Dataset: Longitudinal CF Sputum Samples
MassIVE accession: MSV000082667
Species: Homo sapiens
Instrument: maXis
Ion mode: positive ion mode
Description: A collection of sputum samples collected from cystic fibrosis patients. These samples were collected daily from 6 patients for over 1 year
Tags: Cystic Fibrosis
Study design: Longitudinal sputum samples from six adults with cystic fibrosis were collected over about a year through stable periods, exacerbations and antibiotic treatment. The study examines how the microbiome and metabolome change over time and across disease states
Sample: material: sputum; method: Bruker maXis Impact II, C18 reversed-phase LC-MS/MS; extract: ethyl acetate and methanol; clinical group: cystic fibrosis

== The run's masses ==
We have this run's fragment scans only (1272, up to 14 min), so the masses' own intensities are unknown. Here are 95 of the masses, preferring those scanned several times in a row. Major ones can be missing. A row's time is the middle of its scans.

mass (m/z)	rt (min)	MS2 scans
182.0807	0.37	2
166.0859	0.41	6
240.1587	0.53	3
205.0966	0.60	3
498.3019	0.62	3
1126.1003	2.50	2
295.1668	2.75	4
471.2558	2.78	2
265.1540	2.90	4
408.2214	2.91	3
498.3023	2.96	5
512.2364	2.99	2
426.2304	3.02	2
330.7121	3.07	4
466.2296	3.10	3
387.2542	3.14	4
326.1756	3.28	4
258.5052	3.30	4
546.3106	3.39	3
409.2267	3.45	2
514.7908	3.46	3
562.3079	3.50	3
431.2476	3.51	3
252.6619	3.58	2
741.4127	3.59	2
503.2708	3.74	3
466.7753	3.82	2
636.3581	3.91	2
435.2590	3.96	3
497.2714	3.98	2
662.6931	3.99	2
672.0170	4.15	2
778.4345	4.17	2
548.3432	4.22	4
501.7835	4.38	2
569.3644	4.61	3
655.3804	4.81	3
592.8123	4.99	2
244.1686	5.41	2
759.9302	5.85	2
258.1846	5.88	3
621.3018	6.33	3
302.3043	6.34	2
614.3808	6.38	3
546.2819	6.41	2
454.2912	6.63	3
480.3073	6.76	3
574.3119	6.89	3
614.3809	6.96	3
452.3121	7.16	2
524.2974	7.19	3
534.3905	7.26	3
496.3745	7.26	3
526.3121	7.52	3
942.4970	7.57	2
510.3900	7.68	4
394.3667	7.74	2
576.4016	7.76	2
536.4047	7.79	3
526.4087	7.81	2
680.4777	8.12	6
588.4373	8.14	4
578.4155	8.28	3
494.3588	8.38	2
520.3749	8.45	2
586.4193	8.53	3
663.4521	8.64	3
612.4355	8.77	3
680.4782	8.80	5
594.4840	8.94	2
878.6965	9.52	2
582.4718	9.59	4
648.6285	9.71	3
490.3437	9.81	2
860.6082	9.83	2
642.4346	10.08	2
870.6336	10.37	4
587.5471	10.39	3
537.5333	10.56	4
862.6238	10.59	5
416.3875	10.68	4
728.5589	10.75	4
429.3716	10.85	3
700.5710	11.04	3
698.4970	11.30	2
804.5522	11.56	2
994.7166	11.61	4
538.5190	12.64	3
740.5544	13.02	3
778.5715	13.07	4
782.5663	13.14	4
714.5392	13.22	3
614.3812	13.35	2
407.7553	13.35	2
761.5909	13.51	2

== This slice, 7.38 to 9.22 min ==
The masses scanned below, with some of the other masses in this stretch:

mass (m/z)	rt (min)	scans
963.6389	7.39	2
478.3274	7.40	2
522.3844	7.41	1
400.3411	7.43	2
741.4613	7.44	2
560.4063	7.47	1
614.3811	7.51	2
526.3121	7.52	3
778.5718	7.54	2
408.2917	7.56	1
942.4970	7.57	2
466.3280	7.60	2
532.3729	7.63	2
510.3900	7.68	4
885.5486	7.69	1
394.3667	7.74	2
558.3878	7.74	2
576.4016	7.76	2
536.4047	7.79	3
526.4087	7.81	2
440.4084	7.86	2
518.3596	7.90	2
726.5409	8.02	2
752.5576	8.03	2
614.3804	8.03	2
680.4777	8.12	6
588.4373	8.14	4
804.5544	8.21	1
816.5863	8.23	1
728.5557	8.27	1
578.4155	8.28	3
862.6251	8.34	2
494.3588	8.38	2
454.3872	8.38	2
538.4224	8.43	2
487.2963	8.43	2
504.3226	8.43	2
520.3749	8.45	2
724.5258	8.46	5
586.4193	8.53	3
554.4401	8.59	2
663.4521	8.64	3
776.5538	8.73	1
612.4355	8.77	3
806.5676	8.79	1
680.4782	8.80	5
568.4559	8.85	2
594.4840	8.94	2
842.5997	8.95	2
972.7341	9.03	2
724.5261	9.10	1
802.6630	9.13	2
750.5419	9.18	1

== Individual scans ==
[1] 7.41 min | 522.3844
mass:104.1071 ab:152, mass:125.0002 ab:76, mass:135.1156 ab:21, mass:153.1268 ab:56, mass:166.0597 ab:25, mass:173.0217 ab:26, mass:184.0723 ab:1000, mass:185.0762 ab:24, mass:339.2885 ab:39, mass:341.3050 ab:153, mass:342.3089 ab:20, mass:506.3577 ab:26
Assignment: Small ions: 153.1268 C10H17O+, 104.1071 C5H14NO+.

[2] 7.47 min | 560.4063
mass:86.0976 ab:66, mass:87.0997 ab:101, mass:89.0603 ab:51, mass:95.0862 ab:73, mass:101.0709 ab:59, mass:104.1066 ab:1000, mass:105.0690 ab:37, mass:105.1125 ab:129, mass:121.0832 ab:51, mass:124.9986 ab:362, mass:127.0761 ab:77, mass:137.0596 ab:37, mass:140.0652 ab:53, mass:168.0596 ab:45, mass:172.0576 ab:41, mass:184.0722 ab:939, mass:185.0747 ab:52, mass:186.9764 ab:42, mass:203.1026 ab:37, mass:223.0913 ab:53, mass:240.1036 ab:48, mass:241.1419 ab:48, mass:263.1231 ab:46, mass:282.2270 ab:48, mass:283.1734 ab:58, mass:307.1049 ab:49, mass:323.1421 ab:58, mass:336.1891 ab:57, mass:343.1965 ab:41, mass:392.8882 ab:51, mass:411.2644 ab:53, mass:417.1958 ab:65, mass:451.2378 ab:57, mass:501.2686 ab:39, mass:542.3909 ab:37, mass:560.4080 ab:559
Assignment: Ion formula C30H59NO6P+; adduct and structure open.
Fragment ions:
  95.0862 = C7H11+
  104.1066 = C5H14NO+
  124.9986 = C2H6O4P+
  184.0722 = C5H15NO4P+
  560.4080 = C30H59NO6P+ precursor

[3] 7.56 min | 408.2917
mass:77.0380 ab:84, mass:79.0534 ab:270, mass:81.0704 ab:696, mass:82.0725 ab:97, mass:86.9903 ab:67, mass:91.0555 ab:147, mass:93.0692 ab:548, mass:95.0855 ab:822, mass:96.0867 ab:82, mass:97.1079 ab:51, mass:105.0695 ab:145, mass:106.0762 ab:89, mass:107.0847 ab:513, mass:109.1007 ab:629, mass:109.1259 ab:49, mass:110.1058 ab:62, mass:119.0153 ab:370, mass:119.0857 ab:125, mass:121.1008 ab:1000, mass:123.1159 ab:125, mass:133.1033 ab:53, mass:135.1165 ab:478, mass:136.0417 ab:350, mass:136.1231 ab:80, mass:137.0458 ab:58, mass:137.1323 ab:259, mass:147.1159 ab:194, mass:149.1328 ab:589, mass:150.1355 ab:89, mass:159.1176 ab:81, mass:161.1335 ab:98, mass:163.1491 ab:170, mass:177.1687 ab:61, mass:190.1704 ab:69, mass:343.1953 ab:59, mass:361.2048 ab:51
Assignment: Ion C24H42NO2S+, likely [M+H]+ of C24H41NO2S; structure open.
Candidates for C24H41NO2S [M+H]+, with the chance of each:
  COC(=O)C(CS)NCC=C(C)CCC=C(C)CCC=C(C)CCC=C(C)C (20%)
  none of these (80%)
Fragment ions:
  77.0380 = C6H5+
  79.0534 = C6H7+
  81.0704 = C6H9+
  86.9903 = C3H3OS+
  93.0692 = C7H9+
  95.0855 = C7H11+
  105.0695 = C8H9+
  107.0847 = C8H11+
  109.1007 = C8H13+
  119.0153 = C4H7O2S+
  119.0857 = C9H11+
  121.1008 = C9H13+
  123.1159 = C9H15+
  133.1033 = C7H17S+
  135.1165 = C10H15+
  136.0417 = C4H10NO2S+
  137.1323 = C10H17+
  147.1159 = C11H15+
  149.1328 = C11H17+

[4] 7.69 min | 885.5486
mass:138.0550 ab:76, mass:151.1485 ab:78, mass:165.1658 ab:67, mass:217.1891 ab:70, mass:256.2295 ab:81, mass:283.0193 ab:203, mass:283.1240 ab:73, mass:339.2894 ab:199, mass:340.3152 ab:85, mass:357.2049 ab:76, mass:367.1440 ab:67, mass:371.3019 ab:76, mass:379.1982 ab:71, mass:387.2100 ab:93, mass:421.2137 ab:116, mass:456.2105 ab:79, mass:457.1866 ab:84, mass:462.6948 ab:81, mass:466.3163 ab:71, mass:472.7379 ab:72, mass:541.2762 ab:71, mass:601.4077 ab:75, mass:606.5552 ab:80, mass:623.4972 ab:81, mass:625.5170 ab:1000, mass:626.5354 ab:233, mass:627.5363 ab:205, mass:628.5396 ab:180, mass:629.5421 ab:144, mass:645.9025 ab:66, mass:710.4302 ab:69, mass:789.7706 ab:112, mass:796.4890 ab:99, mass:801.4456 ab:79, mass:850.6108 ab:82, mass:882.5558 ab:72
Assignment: A weak lead: PI 38:5, C47H81O13P, [M+H]+. This scan alone may not settle the call.
Fragment ions:
  151.1485 = C11H19+
  339.2894 = C21H39O3+
  357.2049 = C22H29O4+
  367.1440 = C22H24O3P+
  387.2100 = C30H27+
  541.2762 = C24H46O11P+
  623.4972 = C34H72O7P+
  628.5396 = C41H72O4+•

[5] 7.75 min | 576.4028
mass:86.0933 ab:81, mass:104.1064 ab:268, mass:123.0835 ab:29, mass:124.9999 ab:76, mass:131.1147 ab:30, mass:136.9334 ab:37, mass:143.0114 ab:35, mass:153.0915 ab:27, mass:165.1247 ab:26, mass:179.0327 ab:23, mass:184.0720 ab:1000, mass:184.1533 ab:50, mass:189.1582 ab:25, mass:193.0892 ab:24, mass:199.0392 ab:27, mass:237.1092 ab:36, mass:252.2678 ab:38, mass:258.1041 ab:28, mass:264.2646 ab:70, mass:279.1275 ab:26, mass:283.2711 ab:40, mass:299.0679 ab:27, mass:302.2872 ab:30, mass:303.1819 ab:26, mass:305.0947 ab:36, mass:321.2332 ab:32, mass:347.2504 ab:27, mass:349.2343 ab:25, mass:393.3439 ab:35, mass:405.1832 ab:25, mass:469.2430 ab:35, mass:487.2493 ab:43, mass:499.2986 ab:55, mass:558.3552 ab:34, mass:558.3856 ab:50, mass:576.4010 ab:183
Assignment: lysophosphatidylcholine; LPC 22:2; C30H58NO7P; [M+H]+.
Fragment ions:
  104.1064 = C5H14NO+
  124.9999 = C2H6O4P+
  184.0720 = C5H15NO4P+
  576.4010 = C30H59NO7P+ precursor

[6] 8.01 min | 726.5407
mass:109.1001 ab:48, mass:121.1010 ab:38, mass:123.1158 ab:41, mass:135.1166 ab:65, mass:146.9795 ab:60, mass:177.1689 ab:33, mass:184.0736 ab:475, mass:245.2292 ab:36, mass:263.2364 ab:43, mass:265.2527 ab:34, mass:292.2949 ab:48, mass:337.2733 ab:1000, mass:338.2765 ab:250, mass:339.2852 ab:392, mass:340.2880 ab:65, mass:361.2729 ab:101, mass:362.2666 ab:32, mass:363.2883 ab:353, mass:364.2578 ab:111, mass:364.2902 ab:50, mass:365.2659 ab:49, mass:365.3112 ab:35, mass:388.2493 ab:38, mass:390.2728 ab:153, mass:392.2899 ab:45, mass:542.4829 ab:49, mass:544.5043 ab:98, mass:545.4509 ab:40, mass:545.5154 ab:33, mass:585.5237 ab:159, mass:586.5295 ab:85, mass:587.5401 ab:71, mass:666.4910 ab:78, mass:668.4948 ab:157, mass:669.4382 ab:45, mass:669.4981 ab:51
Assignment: Ion formula C41H77NO7P+; adduct and structure open.
Fragment ions:
  109.1001 = C8H13+
  123.1158 = C9H15+
  135.1166 = C10H15+
  184.0736 = C5H15NO4P+
  263.2364 = C18H31O+
  337.2733 = C21H37O3+
  361.2729 = C23H37O3+
  363.2883 = C23H39O3+
  585.5237 = C39H69O3+
  586.5295 = C35H73NO3P+
  587.5401 = C39H71O3+

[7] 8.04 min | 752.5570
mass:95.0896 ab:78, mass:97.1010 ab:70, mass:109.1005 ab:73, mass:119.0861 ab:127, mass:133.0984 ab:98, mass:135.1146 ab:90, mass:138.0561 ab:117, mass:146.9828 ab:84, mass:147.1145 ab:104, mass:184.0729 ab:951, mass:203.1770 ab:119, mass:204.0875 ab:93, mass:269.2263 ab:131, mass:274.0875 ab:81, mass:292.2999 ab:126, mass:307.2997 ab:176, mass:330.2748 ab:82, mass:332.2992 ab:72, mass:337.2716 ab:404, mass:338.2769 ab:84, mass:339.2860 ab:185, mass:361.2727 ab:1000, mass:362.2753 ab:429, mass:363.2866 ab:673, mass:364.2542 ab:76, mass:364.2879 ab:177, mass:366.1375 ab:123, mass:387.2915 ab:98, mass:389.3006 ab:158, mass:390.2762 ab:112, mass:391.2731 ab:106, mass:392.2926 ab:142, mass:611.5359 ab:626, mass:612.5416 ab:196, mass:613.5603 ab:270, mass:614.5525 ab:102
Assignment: Ion formula C43H79NO7P+; adduct and structure open. Class: Glycerophospholipids.
Fragment ions:
  97.1010 = C7H13+
  109.1005 = C8H13+
  119.0861 = C9H11+
  184.0729 = C5H15NO4P+
  269.2263 = C20H29+
  292.2999 = C20H38N+
  307.2997 = C21H39O+
  337.2716 = C21H37O3+
  361.2727 = C23H37O3+
  390.2762 = C20H41NO4P+
  611.5359 = C41H71O3+

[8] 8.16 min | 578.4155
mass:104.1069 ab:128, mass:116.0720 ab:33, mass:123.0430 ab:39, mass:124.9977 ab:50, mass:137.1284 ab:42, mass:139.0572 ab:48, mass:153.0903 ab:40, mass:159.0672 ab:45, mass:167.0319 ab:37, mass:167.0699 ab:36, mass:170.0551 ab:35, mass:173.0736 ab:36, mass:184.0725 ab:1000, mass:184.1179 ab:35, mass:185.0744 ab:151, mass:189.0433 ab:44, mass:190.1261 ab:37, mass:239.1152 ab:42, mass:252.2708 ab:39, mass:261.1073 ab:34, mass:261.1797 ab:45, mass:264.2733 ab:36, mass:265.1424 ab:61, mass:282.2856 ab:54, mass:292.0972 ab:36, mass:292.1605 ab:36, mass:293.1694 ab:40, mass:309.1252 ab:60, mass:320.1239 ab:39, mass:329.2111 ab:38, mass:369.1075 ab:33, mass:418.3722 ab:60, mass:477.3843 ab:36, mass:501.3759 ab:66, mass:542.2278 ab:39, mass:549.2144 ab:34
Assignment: Lipid: LPC 22:1 (C30H60NO7P, [M+H]+).
Fragment ions:
  104.1069 = C5H14NO+
  184.0725 = C5H15NO4P+
  265.1424 = C15H21O4+
  309.1252 = C16H22O4P+

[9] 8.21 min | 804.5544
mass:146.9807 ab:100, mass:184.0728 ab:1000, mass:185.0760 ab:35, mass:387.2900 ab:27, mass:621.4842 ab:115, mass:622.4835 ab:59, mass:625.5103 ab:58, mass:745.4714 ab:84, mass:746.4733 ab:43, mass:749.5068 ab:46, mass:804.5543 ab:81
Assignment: [M+H]+ of PC 38:7, C46H78NO8P.
Fragment ions:
  184.0728 = C5H15NO4P+
  622.4835 = C40H64NO4+
  746.4733 = C42H69NO8P+
  749.5068 = C43H74O8P+
  804.5543 = C46H79NO8P+ precursor

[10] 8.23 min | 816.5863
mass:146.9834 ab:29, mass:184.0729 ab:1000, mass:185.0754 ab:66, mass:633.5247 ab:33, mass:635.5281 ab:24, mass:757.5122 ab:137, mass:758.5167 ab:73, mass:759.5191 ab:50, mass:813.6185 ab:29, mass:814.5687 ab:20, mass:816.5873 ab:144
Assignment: Tentative composition C46H84NNaO7P+.
Fragment ions:
  757.5122 = C43H75NaO7P+
  816.5873 = C46H84NNaO7P+ precursor

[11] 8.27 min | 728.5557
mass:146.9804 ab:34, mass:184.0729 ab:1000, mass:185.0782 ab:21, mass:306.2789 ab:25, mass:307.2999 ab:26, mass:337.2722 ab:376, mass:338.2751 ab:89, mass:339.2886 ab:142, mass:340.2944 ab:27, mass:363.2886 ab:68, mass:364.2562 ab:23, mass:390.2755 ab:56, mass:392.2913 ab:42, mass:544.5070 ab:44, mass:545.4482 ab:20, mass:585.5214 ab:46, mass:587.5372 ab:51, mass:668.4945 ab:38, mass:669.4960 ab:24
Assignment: Ion formula C41H79NO7P+; adduct and structure open.
Fragment ions:
  184.0729 = C5H15NO4P+
  337.2722 = C21H37O3+
  339.2886 = C21H39O3+
  363.2886 = C23H39O3+
  390.2755 = C20H41NO4P+
  392.2913 = C20H43NO4P+
  544.5070 = C36H66NO2+
  585.5214 = C39H69O3+
  587.5372 = C39H71O3+

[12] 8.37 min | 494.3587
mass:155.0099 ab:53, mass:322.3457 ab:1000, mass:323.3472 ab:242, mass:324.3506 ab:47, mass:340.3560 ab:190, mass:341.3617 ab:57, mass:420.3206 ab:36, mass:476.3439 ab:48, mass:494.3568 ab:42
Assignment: Lipid LPE O-20:1 (C25H52NO6P, [M+H]+), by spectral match.
Fragment ions:
  155.0099 = C3H8O5P+
  322.3457 = C22H44N+
  340.3560 = C22H46NO+
  494.3568 = C25H53NO6P+ precursor

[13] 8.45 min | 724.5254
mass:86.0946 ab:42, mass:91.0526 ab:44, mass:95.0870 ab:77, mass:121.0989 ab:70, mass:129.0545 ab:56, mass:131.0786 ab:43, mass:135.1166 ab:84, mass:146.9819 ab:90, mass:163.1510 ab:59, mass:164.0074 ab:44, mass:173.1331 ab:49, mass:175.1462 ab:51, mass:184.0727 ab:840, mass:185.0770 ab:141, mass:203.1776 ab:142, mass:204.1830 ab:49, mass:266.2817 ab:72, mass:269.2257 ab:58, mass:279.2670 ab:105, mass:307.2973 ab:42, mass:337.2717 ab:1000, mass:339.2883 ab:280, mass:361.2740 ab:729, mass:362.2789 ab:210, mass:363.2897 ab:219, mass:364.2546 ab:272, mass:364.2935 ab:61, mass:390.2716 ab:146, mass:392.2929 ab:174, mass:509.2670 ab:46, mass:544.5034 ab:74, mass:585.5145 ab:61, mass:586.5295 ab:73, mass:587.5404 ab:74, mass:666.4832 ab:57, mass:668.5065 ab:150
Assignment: Ion formula C41H75NO7P+; adduct and structure open.
Fragment ions:
  129.0545 = C6H9O3+
  135.1166 = C10H15+
  173.1331 = C13H17+
  184.0727 = C5H15NO4P+
  269.2257 = C20H29+
  279.2670 = C19H35O+
  337.2717 = C21H37O3+
  339.2883 = C21H39O3+
  361.2740 = C23H37O3+
  363.2897 = C23H39O3+
  587.5404 = C39H71O3+
  666.4832 = C38H69NO6P+

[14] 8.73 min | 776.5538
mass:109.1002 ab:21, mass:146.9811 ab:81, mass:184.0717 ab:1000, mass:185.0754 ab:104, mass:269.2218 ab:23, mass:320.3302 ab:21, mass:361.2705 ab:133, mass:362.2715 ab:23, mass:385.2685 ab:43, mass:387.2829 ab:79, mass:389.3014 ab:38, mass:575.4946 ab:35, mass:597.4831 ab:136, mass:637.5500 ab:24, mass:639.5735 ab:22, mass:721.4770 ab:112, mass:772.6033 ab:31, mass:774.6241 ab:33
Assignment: Ion formula C45H79NO7P+; adduct and structure open. This scan alone may not settle the call.
Fragment ions:
  597.4831 = C32H70O7P+

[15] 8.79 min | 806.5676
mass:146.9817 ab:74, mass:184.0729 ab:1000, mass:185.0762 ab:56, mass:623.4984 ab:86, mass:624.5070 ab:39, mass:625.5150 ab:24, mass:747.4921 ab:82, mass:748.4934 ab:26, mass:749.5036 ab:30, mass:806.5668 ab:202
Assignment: Ion C46H81NO8P+, likely [M+H]+ of C46H80NO8P; structure open. Class: Glycerophospholipids.
Fragment ions:
  184.0729 = C5H15NO4P+
  623.4984 = C34H72O7P+
  747.4921 = C43H72O8P+
  806.5668 = C46H81NO8P+ precursor

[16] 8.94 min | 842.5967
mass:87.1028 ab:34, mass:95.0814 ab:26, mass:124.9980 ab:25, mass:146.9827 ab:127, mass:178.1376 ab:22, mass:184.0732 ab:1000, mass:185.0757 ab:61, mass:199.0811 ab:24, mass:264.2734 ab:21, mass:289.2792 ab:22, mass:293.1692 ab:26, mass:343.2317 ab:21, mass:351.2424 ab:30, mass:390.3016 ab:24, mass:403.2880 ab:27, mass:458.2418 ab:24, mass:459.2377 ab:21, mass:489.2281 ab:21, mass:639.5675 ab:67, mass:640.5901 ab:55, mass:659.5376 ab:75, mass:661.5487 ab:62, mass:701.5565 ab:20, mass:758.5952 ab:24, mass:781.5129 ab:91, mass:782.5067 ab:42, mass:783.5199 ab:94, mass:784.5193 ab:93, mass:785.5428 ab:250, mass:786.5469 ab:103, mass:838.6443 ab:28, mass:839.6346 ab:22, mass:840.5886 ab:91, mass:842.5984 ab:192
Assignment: Tentative composition C48H86NNaO7P+. Another ion of the same compound would help confirm this.
Fragment ions:
  785.5428 = C45H79NaO7P+
  842.5984 = C48H86NNaO7P+ precursor

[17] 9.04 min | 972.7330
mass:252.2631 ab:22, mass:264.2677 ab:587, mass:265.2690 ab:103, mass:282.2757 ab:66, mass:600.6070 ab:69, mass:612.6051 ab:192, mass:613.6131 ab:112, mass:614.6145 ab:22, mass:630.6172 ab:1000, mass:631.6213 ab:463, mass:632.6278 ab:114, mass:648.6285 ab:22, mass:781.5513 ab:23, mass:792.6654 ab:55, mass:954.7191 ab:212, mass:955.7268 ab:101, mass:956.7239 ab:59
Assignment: Ion C54H102NO13+, likely [M+H]+ of C54H101NO13; structure open.
Fragment ions:
  264.2677 = C18H34N+
  600.6070 = C41H78NO+
  612.6051 = C42H78NO+
  613.6131 = C39H81O4+
  630.6172 = C42H80NO2+
  954.7191 = C54H100NO12+
  955.7268 = C54H101NO12+•

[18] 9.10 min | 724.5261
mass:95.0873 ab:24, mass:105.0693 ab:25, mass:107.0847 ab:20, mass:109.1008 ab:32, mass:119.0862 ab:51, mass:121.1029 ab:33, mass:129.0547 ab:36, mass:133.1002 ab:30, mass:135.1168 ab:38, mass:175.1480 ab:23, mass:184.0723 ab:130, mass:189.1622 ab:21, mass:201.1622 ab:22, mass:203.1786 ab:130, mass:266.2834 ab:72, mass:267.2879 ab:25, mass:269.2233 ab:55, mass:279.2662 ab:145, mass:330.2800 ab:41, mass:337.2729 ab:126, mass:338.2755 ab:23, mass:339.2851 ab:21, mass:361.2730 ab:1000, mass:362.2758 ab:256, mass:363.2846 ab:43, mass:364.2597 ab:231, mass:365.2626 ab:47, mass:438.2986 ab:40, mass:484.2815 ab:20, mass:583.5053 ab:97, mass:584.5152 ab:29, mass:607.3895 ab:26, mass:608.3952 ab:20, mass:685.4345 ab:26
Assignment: Ion formula C41H75NO7P+; adduct and structure open.
Fragment ions:
  119.0862 = C9H11+
  184.0723 = C5H15NO4P+
  203.1786 = C15H23+
  266.2834 = C18H36N+
  337.2729 = C21H37O3+
  361.2730 = C23H37O3+
  364.2597 = C18H39NO4P+
  438.2986 = C21H45NO6P+
  583.5053 = C39H67O3+

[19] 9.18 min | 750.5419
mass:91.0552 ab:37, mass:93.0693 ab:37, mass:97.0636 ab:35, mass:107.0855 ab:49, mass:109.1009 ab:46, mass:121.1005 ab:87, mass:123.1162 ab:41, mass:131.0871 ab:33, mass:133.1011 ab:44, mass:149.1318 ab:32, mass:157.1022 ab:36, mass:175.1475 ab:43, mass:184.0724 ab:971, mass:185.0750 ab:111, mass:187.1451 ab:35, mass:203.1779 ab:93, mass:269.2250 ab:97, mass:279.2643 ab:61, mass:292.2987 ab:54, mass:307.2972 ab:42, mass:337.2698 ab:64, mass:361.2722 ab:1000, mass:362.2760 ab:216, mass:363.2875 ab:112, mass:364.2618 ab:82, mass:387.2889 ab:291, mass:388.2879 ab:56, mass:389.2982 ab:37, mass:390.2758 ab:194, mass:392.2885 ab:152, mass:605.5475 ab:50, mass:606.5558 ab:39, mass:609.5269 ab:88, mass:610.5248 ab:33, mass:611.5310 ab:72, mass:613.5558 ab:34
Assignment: Ion formula C43H77NO7P+; adduct and structure open. Class: Glycerophospholipids.
Fragment ions:
  107.0855 = C8H11+
  109.1009 = C8H13+
  121.1005 = C9H13+
  123.1162 = C9H15+
  133.1011 = C10H13+
  175.1475 = C13H19+
  184.0724 = C5H15NO4P+
  269.2250 = C20H29+
  292.2987 = C20H38N+
  361.2722 = C23H37O3+
  363.2875 = C23H39O3+
  387.2889 = C25H39O3+
  390.2758 = C20H41NO4P+
  605.5475 = C39H73O4+

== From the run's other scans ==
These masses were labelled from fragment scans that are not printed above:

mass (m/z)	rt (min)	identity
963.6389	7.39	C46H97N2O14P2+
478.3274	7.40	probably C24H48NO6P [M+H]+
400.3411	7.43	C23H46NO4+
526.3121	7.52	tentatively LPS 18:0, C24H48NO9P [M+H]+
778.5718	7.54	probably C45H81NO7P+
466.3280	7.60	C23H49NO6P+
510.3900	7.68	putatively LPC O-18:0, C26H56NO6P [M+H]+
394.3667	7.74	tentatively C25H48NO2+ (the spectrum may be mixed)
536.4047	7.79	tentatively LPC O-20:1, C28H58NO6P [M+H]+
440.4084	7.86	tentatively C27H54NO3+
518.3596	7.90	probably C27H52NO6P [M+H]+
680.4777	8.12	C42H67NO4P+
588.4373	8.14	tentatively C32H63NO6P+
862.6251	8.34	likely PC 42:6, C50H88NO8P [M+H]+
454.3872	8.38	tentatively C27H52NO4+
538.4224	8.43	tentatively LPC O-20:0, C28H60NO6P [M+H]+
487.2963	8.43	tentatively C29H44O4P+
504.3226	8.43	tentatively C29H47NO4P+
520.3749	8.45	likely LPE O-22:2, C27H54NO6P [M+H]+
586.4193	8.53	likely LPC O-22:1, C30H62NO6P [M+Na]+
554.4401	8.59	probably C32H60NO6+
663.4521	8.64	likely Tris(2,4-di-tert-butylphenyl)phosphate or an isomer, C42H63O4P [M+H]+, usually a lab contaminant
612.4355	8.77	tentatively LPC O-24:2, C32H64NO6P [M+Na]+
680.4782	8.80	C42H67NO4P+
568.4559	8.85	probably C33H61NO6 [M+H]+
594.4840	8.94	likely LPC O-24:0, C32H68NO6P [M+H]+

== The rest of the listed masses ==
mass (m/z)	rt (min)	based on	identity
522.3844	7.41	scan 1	unassigned
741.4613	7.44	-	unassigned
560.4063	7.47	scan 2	C30H59NO6P+
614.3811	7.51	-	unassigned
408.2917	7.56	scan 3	probably C24H41NO2S [M+H]+
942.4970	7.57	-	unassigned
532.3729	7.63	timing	probably [M+Na]+ of the molecule that gives 510.3900 (putatively LPC O-18:0)
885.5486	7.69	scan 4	tentatively PI 38:5, C47H81O13P [M+H]+
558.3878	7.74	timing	probably [M+Na]+ of the molecule that gives 536.4047 (tentatively LPC O-20:1)
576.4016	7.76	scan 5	LPC 22:2, C30H58NO7P [M+H]+
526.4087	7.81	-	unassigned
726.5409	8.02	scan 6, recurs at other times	C41H77NO7P+ (perhaps background, or a peak's tail)
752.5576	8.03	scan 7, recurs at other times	C43H79NO7P+ (perhaps background, or a peak's tail)
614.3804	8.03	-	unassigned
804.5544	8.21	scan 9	PC 38:7, C46H78NO8P [M+H]+
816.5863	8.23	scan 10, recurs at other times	tentatively C46H84NNaO7P+ (perhaps background, or a peak's tail)
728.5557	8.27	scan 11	C41H79NO7P+
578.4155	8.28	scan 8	LPC 22:1, C30H60NO7P [M+H]+
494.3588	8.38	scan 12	putatively LPE O-20:1, C25H52NO6P [M+H]+
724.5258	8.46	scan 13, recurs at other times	C41H75NO7P+ (perhaps background, or a peak's tail)
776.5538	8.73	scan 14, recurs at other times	probably C45H79NO7P+ (perhaps background, or a peak's tail)
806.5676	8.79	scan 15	probably C46H80NO8P [M+H]+
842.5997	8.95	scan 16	tentatively C48H86NNaO7P+
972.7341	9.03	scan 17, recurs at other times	probably C54H101NO13 [M+H]+ (perhaps background, or a peak's tail)
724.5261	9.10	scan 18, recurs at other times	C41H75NO7P+ (perhaps background, or a peak's tail)
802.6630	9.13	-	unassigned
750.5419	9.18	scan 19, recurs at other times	C43H77NO7P+ (perhaps background, or a peak's tail)

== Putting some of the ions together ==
- At 7.68 min, 2 masses probably come from one molecule, putatively LPC O-18:0 (C26H56NO6P): 510.3900 [M+H]+ and 532.3729 [M+Na]+.
- At 7.79 min, 2 masses probably come from one molecule, tentatively LPC O-20:1 (C28H58NO6P): 536.4047 [M+H]+ and 558.3878 [M+Na]+.